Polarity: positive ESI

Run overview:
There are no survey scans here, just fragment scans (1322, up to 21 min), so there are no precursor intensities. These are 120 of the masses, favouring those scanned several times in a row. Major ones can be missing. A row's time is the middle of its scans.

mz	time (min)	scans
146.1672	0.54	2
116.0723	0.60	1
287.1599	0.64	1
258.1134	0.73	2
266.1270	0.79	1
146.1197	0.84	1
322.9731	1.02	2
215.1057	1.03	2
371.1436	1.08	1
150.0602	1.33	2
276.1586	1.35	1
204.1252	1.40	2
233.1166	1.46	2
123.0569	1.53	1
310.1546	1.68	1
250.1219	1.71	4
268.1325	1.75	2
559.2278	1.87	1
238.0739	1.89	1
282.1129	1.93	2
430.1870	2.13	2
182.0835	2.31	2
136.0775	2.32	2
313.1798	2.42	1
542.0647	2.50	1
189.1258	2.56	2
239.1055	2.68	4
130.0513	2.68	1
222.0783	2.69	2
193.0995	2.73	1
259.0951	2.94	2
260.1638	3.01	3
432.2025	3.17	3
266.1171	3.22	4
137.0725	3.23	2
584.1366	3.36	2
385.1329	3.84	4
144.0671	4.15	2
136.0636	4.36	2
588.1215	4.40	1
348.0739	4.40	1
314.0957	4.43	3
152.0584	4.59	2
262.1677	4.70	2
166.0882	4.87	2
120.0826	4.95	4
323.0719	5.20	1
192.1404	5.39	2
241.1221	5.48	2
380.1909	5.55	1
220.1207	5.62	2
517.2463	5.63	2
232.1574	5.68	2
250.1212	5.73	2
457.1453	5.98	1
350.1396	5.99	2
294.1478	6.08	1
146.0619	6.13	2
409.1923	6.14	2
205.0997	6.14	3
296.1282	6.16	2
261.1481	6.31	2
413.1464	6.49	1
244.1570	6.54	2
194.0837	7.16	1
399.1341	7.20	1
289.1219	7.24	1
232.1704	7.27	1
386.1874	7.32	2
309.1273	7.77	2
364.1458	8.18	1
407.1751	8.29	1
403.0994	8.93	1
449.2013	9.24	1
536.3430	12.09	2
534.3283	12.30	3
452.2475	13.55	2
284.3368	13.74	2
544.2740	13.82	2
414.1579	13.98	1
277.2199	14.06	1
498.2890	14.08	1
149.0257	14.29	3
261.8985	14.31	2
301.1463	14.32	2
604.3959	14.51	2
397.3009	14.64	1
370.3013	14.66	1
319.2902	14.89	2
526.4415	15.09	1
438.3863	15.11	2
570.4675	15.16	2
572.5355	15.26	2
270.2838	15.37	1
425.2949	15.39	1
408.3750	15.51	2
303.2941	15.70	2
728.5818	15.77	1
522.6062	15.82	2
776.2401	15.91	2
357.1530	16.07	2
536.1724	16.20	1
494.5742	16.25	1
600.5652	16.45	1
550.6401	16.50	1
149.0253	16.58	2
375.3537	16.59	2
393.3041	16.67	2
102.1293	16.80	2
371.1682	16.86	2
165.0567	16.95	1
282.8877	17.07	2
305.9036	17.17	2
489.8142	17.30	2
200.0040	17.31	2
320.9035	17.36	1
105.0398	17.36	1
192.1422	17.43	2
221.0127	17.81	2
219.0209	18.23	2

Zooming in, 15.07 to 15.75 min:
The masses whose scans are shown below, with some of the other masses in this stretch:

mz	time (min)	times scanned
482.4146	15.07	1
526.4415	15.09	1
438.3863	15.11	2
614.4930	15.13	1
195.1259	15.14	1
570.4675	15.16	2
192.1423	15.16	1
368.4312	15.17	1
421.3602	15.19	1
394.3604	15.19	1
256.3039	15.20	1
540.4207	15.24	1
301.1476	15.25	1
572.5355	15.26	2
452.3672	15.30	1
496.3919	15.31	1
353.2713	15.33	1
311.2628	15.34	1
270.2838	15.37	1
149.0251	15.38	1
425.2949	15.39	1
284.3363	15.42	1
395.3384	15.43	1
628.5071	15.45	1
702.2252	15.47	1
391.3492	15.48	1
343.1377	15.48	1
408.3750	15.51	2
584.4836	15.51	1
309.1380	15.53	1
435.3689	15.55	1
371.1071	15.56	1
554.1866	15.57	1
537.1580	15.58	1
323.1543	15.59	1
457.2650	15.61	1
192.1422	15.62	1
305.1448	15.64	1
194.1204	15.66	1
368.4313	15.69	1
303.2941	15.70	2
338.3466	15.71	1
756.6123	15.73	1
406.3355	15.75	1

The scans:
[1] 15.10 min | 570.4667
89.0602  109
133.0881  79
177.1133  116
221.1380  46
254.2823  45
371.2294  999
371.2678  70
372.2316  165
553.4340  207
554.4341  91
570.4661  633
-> Precursor loses NH3 to 553.4340. By mass alone: 89.0602 C4H9O2+.

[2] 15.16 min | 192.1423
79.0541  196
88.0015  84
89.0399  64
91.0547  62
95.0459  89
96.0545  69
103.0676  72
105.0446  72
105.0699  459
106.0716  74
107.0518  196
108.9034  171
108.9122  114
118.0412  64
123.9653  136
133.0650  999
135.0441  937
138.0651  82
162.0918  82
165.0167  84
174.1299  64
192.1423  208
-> Ion formula probably C12H18NO+. A better scan would help confirm this. Confidence 0.86.

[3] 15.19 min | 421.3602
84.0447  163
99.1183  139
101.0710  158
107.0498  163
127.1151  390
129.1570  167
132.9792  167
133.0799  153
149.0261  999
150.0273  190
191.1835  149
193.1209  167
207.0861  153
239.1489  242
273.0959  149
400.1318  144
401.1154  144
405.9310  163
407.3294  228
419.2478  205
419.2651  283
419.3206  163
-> Ion formula probably C23H49O6+. This ion alone may not settle the call. Some main peaks are unassigned, so the spectrum may be mixed.

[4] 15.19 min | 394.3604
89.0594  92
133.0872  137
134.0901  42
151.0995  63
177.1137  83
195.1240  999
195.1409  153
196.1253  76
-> Tentatively 2-[2-[2-(2-tridecan-7-yloxyethoxy)ethoxy]ethoxy]ethanol, CCCCCCC(CCCCCC)OCCOCCOCCOCCO or a related isomer (C21H44O5, [M+NH4]+). Confidence 0.52. Likely class: Organooxygen compounds. A better scan would help confirm this.

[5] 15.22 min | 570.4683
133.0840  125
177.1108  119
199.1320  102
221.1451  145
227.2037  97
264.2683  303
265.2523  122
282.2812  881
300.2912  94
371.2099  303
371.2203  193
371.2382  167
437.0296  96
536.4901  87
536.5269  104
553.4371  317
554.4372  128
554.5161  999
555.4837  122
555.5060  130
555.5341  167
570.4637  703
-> Precursor loses NH3 to 553.4371.

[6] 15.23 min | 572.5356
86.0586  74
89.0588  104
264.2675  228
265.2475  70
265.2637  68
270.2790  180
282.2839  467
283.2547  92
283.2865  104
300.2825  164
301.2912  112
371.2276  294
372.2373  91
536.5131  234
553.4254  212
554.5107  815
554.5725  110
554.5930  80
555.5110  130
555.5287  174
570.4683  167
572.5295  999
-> Precursor loses 2 H2O to 536.5131. By mass alone: 89.0588 C4H9O2+, 86.0586 C4H8NO+.

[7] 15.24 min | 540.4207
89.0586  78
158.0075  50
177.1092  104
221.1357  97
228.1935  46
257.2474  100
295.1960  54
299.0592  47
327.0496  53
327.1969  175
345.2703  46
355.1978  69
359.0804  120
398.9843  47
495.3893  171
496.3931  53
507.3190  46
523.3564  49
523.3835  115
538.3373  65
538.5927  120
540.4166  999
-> By mass alone: 89.0586 C4H9O2+.

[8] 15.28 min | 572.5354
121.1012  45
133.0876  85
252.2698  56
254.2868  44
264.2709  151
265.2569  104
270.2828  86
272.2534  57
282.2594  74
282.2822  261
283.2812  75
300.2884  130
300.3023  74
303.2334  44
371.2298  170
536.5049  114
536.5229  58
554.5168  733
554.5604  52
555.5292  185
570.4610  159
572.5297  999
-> Precursor loses H2O to 554.5168. Formula candidates: C34H70NO5+, score 0.14.

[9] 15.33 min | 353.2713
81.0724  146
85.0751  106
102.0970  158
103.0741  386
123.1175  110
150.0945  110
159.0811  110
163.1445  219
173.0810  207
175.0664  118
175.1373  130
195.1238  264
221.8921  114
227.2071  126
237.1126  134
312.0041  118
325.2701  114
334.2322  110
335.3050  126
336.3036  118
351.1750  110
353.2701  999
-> By mass alone: 123.1175 C9H15+, 85.0751 C4H9N2+.

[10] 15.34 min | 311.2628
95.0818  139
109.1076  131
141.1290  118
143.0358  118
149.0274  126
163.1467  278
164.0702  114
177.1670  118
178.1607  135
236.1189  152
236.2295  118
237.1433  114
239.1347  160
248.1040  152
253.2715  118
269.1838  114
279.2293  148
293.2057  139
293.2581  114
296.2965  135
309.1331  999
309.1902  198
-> Precursor loses C2H5NO2 to 236.2295.

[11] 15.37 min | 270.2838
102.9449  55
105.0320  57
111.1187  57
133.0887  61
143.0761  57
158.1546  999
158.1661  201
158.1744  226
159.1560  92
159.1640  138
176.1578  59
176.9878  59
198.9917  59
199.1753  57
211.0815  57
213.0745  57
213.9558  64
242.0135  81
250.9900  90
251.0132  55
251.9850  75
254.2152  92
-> By mass alone: 111.1187 C8H15+. Formula candidates: C17H36NO+, score 0.15.

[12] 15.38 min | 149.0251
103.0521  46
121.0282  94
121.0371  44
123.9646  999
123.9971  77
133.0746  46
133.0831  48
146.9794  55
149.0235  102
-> Reads as inorganic or metal-containing ion. Confidence 0.80.

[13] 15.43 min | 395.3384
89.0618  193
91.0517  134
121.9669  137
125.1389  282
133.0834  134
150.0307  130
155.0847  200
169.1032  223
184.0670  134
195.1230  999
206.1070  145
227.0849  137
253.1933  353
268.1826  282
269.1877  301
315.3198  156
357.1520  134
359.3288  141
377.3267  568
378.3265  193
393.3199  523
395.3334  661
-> Precursor loses H2O to 377.3267.

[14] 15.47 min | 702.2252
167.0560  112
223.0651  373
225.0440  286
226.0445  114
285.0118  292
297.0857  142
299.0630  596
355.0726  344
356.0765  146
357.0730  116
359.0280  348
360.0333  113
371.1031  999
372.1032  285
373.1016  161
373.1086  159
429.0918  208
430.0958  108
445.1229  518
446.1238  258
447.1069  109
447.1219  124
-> Reads as siloxane background ion. Confidence 0.95.

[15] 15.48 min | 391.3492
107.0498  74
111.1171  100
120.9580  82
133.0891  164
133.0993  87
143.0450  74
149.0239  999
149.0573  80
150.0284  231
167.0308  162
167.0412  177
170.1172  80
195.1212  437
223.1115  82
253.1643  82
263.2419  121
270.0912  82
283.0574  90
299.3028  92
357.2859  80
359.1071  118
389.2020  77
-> By mass alone: 111.1171 C8H15+.

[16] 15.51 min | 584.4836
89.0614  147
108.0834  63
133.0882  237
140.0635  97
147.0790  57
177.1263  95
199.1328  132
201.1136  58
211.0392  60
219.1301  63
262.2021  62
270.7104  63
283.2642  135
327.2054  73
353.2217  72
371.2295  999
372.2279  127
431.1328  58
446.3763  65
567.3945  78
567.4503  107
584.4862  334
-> Precursor loses NH3 to 567.4503. By mass alone: 89.0614 C4H9O2+.

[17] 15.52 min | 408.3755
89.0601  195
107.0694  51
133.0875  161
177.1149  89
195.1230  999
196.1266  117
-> By mass alone: 107.0694 C4H11O3+, 89.0601 C4H9O2+.

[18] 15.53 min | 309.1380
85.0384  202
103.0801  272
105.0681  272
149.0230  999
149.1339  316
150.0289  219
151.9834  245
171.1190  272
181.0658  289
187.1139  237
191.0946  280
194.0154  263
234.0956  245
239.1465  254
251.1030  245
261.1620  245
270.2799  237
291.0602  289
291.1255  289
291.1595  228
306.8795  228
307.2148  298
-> Precursor loses H2O to 291.1255. By mass alone: 149.1339 C11H17+, 85.0384 C3H5N2O+. Formula candidates: C16H22ClN2O2+, score 0.11.

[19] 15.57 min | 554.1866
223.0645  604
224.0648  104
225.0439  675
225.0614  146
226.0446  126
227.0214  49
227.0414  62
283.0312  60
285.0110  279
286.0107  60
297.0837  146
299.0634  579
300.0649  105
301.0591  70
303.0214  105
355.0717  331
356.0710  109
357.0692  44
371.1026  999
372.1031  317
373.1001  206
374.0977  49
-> Reads as siloxane background ion. Confidence 0.95.

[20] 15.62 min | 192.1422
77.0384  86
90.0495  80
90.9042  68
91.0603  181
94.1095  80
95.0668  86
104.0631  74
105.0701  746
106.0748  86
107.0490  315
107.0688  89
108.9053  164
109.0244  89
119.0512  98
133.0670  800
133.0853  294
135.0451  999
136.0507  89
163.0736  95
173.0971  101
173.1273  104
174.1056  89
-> Precursor loses C3H9N to 133.0670. Ion formula probably C12H18NO+. A better scan would help confirm this. Some main peaks are unassigned, so the spectrum may be mixed.

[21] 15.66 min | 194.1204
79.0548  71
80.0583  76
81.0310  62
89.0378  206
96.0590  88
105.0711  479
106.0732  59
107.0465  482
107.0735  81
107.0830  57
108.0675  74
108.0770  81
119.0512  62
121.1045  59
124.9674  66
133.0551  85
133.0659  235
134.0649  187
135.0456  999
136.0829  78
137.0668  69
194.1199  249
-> Composition C11H16NO2+; not identified further. Confidence 0.98.

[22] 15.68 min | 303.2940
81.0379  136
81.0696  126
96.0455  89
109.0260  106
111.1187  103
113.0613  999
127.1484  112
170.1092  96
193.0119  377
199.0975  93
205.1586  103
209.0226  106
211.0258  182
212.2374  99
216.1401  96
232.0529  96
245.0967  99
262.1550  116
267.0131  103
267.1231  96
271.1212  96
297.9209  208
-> Unassigned.

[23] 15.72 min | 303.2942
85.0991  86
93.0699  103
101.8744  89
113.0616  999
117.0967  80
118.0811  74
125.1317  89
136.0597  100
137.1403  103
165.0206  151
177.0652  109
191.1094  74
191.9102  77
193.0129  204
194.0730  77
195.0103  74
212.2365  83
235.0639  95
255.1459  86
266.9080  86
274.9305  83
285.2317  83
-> No confident match or formula.

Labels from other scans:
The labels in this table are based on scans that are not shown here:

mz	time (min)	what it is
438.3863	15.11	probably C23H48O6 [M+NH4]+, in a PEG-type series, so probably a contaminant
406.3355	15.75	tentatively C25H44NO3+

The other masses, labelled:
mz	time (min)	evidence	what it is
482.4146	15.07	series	likely a PEG-type polymer or detergent, in a series with steps of C2H4O
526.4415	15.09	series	likely a PEG-type polymer or detergent, in a series with steps of C2H4O
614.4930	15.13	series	likely a PEG-type polymer or detergent, in a series with steps of C2H4O
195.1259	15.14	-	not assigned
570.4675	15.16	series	likely a PEG-type polymer or detergent, in a series with steps of C2H4O
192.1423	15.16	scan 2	tentatively C12H18NO+
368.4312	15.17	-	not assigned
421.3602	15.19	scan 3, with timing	probably [M+H]+ of the molecule that gives 438.3863 (C23H48O6), in a PEG-type series, so probably a contaminant
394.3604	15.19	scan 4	tentatively 2-[2-[2-(2-tridecan-7-yloxyethoxy)ethoxy]ethoxy]ethanol or an isomer, C21H44O5 [M+NH4]+, usually a lab contaminant
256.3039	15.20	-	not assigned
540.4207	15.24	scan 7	not assigned
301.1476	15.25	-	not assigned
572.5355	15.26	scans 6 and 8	not assigned
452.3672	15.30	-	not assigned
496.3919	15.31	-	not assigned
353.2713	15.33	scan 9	not assigned
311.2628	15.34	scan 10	not assigned
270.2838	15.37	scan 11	not assigned
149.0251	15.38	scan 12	probably an inorganic or metal-containing ion
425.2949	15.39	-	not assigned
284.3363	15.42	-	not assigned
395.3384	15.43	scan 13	not assigned
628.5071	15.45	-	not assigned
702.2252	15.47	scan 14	probably a siloxane background ion
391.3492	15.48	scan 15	not assigned
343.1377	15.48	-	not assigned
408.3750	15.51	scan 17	not assigned
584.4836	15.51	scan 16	not assigned
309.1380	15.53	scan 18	not assigned
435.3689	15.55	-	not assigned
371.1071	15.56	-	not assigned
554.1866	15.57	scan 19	probably a siloxane background ion
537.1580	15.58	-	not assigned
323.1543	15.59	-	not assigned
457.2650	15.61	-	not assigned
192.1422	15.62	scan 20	tentatively C12H18NO+ (the spectrum may be mixed)
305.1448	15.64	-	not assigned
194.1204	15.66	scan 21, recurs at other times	C11H16NO2+ (perhaps background, or a peak's tail)
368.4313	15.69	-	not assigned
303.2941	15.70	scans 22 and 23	not assigned
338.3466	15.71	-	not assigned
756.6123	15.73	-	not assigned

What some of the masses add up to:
- At 15.11 min, 2 masses probably come from one molecule, C23H48O6, in a PEG-type series, so probably a contaminant: 438.3863 [M+NH4]+ and 421.3602 [M+H]+.